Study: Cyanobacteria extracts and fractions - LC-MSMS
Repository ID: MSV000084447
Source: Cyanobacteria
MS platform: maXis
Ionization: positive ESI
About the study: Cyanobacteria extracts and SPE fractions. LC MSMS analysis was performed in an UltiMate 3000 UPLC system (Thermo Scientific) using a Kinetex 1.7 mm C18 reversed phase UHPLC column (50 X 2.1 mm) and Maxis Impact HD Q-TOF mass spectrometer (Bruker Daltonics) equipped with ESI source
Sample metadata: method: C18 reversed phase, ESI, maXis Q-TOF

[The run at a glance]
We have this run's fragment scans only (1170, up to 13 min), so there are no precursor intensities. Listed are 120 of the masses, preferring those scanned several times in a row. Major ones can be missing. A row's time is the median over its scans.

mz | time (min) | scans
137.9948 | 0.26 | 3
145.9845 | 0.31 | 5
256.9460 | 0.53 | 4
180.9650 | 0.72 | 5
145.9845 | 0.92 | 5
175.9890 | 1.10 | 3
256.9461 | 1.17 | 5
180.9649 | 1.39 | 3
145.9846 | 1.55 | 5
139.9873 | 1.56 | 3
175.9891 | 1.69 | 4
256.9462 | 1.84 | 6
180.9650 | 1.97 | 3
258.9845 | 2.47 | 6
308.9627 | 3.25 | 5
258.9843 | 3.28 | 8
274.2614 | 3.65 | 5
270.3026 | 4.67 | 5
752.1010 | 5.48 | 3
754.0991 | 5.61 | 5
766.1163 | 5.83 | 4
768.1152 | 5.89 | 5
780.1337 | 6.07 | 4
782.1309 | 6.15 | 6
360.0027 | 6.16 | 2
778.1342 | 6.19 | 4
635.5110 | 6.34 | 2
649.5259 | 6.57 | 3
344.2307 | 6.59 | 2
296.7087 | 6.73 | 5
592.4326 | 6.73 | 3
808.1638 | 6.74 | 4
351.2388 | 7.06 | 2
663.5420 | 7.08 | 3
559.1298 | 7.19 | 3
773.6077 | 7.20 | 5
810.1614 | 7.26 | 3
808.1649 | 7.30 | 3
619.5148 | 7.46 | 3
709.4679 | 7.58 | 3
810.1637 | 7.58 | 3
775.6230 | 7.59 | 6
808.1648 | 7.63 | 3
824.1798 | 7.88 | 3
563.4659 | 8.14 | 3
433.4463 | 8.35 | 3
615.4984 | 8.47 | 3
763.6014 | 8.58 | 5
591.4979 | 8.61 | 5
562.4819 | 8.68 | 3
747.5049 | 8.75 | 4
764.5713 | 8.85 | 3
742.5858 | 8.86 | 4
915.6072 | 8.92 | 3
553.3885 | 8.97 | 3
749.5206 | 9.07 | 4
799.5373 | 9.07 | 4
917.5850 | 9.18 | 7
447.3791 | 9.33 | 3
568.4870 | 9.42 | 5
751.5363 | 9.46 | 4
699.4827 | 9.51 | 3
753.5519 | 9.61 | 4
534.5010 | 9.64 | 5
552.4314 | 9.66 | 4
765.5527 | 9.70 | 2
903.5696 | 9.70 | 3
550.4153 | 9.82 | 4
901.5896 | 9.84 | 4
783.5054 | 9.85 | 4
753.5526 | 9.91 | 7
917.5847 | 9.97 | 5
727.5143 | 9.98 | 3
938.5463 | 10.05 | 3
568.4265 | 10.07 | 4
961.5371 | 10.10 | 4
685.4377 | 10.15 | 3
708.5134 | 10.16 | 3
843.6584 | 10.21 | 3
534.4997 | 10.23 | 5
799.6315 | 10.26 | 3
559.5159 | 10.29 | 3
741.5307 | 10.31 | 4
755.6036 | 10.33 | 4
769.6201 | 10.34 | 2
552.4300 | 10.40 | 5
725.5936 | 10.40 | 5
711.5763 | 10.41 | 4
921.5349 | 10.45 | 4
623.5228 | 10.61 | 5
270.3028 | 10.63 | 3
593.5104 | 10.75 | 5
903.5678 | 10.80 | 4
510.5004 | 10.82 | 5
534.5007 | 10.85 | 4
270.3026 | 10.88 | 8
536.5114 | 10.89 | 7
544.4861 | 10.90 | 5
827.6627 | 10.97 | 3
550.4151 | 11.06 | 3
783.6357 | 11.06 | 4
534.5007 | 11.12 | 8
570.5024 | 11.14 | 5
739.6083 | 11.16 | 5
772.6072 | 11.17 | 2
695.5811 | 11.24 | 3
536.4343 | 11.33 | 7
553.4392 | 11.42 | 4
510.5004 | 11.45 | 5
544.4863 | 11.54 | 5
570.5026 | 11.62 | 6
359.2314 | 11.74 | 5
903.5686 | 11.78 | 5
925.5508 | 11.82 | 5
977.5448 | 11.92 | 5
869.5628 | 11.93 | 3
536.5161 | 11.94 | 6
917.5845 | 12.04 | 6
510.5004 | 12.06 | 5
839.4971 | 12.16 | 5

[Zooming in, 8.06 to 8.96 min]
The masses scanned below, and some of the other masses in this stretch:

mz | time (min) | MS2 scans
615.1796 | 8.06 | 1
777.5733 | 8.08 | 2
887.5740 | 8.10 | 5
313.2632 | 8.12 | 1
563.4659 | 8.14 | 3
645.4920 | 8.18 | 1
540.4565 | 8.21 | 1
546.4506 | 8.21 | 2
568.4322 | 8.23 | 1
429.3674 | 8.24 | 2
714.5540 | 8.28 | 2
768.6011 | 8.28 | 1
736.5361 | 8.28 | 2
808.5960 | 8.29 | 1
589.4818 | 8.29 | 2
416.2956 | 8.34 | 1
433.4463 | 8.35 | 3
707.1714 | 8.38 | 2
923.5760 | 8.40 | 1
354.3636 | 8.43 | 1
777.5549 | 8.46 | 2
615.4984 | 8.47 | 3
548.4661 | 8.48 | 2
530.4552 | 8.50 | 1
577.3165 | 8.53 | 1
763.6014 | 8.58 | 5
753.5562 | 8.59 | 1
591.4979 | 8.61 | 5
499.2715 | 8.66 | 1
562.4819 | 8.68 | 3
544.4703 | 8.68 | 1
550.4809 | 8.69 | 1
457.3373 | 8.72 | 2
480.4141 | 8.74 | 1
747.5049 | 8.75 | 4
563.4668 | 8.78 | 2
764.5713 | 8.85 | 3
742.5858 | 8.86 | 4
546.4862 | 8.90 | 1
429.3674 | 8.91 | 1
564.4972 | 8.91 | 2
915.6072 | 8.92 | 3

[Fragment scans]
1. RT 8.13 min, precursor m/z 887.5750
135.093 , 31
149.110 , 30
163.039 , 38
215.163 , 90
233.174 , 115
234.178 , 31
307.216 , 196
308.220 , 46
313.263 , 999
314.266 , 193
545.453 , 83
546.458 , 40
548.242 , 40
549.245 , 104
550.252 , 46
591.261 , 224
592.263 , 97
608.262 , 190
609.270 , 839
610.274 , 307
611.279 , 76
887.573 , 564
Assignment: Fragments: 609.270 C35H37N4O6+, 591.261 C35H35N4O5+, 549.245 C33H33N4O4+, 307.216 C21H27N2+, 215.163 C12H23O3+. Tentative composition C55H75N4O6+. Likely class: Tetrapyrroles and derivatives.
Possible structures for C55H74N4O6 [M+H]+ (probability):
  Bacteriochlorophyll B, CC=C1c2cc3[nH]c4c(c3C)C(=O)C(C(=O)OC)c4c3nc(cc4[nH]c(cc(n2)C1C)c(C(C)=O)c4C)C(C)C3CCC(=O)OCC=C(C)CCCC(C)CCCC(C)CCCC(C)C, p=0.18
  C=Cc1c2[nH]c(c1C)C=C1NC(=C3c4[nH]c(c(C)c4C(=O)C3C(=O)OC)C=c3[nH]c(c(C=O)c3CC)=C2)C(CCC(=O)OCC=C(C)CCCC(C)CCCC(C)CCCC(C)C)C1C, p=0.04
  C=Cc1c(=CO)c2cc3nc(c4c5nc(cc6[nH]c(cc1[nH]2)c(C)c6CC)=C(C)C5=C(O)C4C(=O)OC)C(CCC(=O)OCC=C(C)CCCC(C)CCCC(C)CCCC(C)C)C3C, p=0.04
  not listed, p=0.74

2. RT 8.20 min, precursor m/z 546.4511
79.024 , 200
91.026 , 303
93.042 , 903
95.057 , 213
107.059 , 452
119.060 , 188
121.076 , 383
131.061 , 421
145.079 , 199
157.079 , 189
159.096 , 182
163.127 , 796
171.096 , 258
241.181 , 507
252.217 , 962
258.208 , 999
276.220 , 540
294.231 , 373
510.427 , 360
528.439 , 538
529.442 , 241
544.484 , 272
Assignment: Losses from the precursor: H2O to 528.439, 2 H2O to 510.427.

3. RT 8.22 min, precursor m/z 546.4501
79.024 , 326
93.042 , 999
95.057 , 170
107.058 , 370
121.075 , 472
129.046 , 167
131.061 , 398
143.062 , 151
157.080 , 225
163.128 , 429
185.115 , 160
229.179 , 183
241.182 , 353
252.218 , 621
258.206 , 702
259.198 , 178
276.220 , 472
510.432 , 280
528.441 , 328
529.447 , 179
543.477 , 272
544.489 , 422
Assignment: Losses from the precursor: H2O to 528.441.

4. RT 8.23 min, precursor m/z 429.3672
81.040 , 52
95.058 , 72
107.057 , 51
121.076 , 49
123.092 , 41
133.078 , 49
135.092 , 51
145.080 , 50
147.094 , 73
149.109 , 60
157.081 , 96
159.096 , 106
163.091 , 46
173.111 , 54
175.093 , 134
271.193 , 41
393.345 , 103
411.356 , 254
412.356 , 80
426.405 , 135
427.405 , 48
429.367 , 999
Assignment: Losses from the precursor: H2O to 411.356, 2 H2O to 393.345.

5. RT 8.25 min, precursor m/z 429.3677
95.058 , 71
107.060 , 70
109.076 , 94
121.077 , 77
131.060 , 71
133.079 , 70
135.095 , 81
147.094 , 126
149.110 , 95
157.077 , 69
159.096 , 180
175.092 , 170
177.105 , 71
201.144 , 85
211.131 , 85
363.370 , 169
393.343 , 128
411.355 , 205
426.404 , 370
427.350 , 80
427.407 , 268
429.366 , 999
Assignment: Losses from the precursor: H2O to 411.355, 2 H2O to 393.343.

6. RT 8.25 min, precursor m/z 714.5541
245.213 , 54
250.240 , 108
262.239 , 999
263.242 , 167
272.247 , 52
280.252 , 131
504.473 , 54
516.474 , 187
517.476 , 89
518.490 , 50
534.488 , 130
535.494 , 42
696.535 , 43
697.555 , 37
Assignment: Losses from the precursor: C6H12O6 to 534.488. Assigned ions: 534.488 C34H64NO3+, 518.490 C34H64NO2+, 516.474 C34H62NO2+, 504.473 C33H62NO2+, 262.239 C14H32NO3+, 245.213 C14H29O3+. Tentatively the lipid HexCer 34:2;O3 (C40H75NO9, [M+H]+).

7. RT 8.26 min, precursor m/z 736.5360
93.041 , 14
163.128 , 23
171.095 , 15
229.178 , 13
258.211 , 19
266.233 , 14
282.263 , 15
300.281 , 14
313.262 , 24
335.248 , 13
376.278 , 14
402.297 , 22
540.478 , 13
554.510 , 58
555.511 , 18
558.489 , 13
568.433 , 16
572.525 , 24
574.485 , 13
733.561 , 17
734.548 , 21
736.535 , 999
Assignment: Elutes with scan 6, and the two masses fit one molecule, C40H75NO9, as [M+H]+ there and [M+Na]+ here. Losses from the precursor: C6H10O5 to 574.485. Assigned ions: 572.525 C34H70NO5+, 554.510 C34H68NO4+, 540.478 C34H63NNaO2+, 376.278 C21H39NNaO3+, 229.178 C13H25O3+. Tentatively the lipid HexCer 34:2;O3 (C40H75NO9, [M+Na]+).

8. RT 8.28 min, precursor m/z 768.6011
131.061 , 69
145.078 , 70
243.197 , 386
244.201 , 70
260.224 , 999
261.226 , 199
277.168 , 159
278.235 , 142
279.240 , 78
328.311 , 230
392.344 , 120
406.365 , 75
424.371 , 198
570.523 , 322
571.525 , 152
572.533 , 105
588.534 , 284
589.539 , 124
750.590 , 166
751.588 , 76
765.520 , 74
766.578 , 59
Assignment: Losses from the precursor: H2O to 750.590, C6H12O6 to 588.534. Fragment formulas: 750.590 C44H80NO8+, 588.534 C38H70NO3+, 570.523 C38H68NO2+, 278.235 C14H32NO4+, 260.224 C14H30NO3+, 243.197 C14H27O3+. Probably HexCer 38:3;O3, C44H81NO9, as [M+H]+.

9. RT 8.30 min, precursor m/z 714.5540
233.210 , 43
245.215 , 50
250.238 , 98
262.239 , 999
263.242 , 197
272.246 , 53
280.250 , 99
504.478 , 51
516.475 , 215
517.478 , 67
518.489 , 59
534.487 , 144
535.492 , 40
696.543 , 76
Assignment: Losses from the precursor: C6H12O6 to 534.487. Fragments: 534.487 C34H64NO3+, 516.475 C34H62NO2+, 262.239 C14H32NO3+. Tentatively the lipid HexCer 34:2;O3 (C40H75NO9, [M+H]+).

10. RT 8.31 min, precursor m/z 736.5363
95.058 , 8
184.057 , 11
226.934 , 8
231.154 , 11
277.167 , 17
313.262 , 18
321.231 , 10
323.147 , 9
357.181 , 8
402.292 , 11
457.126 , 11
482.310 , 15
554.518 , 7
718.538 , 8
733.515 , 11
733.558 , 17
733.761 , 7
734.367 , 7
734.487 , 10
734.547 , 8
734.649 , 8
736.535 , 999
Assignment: Elutes with scan 6, and the two masses fit one molecule, C40H75NO9, as [M+H]+ there and [M+Na]+ here. Probably HexCer 34:2;O3, C40H75NO9, as [M+Na]+. This ion alone may not settle the call.

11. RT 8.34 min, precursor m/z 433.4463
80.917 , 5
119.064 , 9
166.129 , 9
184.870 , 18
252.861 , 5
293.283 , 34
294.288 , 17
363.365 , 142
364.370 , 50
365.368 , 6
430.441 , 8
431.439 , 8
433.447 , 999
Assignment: Ranked ion formulas (unconfirmed): C30H57O+, score 0.38.

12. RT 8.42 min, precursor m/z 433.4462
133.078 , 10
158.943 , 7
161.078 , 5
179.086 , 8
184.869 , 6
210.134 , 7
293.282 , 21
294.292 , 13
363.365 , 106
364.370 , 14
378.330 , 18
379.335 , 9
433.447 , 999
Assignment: Ranked ion formulas (unconfirmed): C30H57O+, score 0.40.

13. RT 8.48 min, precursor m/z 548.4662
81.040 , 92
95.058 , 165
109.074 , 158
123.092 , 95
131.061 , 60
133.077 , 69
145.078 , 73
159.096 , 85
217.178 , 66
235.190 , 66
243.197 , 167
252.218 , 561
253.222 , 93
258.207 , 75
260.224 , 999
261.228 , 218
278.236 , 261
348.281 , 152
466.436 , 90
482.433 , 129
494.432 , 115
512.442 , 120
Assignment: Losses from the precursor: 2 H2O to 512.442, 3 H2O to 494.432.

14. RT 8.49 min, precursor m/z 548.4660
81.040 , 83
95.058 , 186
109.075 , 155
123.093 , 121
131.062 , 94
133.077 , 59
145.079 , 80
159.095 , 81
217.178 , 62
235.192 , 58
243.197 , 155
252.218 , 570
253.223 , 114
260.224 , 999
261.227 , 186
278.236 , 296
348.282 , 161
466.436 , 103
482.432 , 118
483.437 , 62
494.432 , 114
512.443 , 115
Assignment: Losses from the precursor: 2 H2O to 512.443, 3 H2O to 494.432.

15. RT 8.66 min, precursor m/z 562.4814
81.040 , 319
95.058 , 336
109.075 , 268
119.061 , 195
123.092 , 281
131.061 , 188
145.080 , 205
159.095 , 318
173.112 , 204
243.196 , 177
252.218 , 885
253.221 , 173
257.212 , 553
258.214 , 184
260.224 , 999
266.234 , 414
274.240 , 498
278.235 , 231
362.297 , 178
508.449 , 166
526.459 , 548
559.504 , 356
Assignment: Losses from the precursor: 2 H2O to 526.459, 3 H2O to 508.449.

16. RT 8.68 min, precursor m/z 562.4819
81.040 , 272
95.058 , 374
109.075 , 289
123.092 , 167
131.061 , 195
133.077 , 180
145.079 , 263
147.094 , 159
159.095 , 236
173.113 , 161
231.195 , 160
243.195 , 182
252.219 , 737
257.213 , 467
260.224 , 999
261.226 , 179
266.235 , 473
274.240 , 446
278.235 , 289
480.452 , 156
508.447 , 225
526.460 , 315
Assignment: Losses from the precursor: 2 H2O to 526.460, 3 H2O to 508.447.

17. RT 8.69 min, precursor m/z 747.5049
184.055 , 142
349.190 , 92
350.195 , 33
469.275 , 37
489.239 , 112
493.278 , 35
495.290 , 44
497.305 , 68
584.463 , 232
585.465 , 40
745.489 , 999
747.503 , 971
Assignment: Tentative composition C41H72NaO10+.

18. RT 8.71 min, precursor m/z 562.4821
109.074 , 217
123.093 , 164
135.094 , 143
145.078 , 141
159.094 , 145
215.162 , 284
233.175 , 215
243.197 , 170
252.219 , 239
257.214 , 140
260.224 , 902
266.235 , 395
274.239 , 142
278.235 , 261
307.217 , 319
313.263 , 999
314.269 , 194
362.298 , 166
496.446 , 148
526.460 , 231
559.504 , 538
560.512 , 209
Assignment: Losses from the precursor: 2 H2O to 526.460.

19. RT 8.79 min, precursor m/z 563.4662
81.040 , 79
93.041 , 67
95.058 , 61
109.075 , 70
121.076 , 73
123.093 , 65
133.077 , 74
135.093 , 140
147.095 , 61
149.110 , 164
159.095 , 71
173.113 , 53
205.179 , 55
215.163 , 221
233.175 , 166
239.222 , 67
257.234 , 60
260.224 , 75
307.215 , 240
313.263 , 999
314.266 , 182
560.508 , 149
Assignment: Ranked ion formulas (unconfirmed): C30H63N2O7+, score 0.64. The first would be C30H62N2O7 as [M+H]+. Under C30H63N2O7+: peaks explained: 260.224 C14H30NO3+, 233.175 C12H25O4+, 215.163 C12H23O3+, 135.093 C8H11N2+, 133.077 C8H9N2+, 121.076 C7H9N2+.

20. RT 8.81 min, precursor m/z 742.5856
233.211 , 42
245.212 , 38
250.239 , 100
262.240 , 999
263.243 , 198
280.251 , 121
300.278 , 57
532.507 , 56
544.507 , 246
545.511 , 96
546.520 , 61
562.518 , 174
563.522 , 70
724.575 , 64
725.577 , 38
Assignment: Losses from the precursor: C6H12O6 to 562.518. Fragment formulas: 724.575 C42H78NO8+, 562.518 C36H68NO3+, 546.520 C36H68NO2+, 544.507 C36H66NO2+, 532.507 C35H66NO2+, 262.240 C14H32NO3+. Tentatively the lipid HexCer 36:2;O3 (C42H79NO9, [M+H]+).

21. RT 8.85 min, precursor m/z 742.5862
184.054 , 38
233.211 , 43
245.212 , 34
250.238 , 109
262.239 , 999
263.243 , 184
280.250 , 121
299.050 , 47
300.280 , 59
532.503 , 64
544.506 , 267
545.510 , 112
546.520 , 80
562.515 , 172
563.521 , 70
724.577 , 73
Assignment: Losses from the precursor: C6H12O6 to 562.515. Fragments: 724.577 C42H78NO8+, 562.515 C36H68NO3+, 546.520 C36H68NO2+, 544.506 C36H66NO2+, 532.503 C35H66NO2+, 262.239 C14H32NO3+. Tentative composition C42H80NO9+.

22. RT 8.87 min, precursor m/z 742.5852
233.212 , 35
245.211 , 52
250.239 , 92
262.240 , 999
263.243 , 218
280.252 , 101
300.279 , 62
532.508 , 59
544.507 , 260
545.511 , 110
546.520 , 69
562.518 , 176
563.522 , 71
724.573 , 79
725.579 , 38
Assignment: Losses from the precursor: C6H12O6 to 562.518. Peaks explained: 724.573 C42H78NO8+, 562.518 C36H68NO3+, 546.520 C36H68NO2+, 544.507 C36H66NO2+, 532.508 C35H66NO2+, 262.240 C14H32NO3+. Tentatively the lipid HexCer 36:2;O3 (C42H79NO9, [M+H]+).

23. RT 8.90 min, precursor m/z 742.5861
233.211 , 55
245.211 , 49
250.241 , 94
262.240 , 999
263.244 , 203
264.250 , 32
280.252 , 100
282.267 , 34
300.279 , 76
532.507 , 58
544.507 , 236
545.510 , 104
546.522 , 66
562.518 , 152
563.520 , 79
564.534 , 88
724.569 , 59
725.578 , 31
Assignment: Losses from the precursor: C6H12O6 to 562.518. Assigned ions: 562.518 C36H68NO3+, 544.507 C36H66NO2+, 262.240 C14H32NO3+. Tentative composition C42H80NO9+.

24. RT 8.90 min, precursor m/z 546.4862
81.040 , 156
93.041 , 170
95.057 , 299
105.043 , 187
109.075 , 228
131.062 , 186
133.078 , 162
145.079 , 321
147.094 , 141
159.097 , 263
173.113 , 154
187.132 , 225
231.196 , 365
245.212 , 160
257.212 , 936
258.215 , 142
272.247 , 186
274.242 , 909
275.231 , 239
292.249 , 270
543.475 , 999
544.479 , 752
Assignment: Unknown.

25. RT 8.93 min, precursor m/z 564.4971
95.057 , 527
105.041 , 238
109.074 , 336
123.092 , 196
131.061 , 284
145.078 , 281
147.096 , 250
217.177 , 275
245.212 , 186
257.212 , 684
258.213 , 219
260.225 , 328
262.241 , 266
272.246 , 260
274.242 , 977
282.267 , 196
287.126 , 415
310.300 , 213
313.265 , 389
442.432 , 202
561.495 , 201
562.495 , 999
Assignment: Not annotated.

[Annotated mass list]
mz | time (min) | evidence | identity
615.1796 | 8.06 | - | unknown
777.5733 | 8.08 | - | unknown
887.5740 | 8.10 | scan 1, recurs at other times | tentatively C55H75N4O6+ (perhaps background, or a peak's tail)
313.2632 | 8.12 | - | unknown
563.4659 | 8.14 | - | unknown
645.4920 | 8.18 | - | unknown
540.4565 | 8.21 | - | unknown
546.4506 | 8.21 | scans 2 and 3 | unknown
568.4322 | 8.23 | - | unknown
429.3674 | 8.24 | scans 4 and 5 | unknown
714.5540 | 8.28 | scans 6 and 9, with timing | probably [M+H]+ of the molecule that gives 736.5361 (likely HexCer 34:2;O3)
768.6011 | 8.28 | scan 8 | likely HexCer 38:3;O3, C44H81NO9 [M+H]+
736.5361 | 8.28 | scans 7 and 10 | likely HexCer 34:2;O3, C40H75NO9 [M+Na]+
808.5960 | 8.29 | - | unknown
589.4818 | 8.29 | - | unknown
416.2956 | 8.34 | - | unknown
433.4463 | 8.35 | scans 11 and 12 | unknown
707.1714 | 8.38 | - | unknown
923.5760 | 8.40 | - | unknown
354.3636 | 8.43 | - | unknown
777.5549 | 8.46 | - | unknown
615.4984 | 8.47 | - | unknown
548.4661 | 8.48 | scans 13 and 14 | unknown
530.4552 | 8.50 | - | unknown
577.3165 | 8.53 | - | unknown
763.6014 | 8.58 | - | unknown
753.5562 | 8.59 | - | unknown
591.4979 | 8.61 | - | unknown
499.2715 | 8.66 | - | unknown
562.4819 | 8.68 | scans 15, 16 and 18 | unknown
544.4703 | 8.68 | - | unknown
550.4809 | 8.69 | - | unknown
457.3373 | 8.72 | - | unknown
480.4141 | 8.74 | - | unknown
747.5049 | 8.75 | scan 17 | tentatively C41H72NaO10+
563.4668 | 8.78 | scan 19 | unknown
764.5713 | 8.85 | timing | probably [M+Na]+ of the molecule that gives 742.5858 (tentatively HexCer 36:2;O3)
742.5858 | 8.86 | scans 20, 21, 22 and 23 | tentatively HexCer 36:2;O3, C42H79NO9 [M+H]+
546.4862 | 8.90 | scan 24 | unknown
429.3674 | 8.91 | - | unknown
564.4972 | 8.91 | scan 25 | unknown
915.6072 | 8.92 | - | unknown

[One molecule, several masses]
- At 8.28 min, 2 masses probably come from one molecule, likely HexCer 34:2;O3 (C40H75NO9): 736.5361 [M+Na]+ and 714.5540 [M+H]+.
- At 8.86 min, 2 masses probably come from one molecule, tentatively HexCer 36:2;O3 (C42H79NO9): 742.5858 [M+H]+ and 764.5713 [M+Na]+.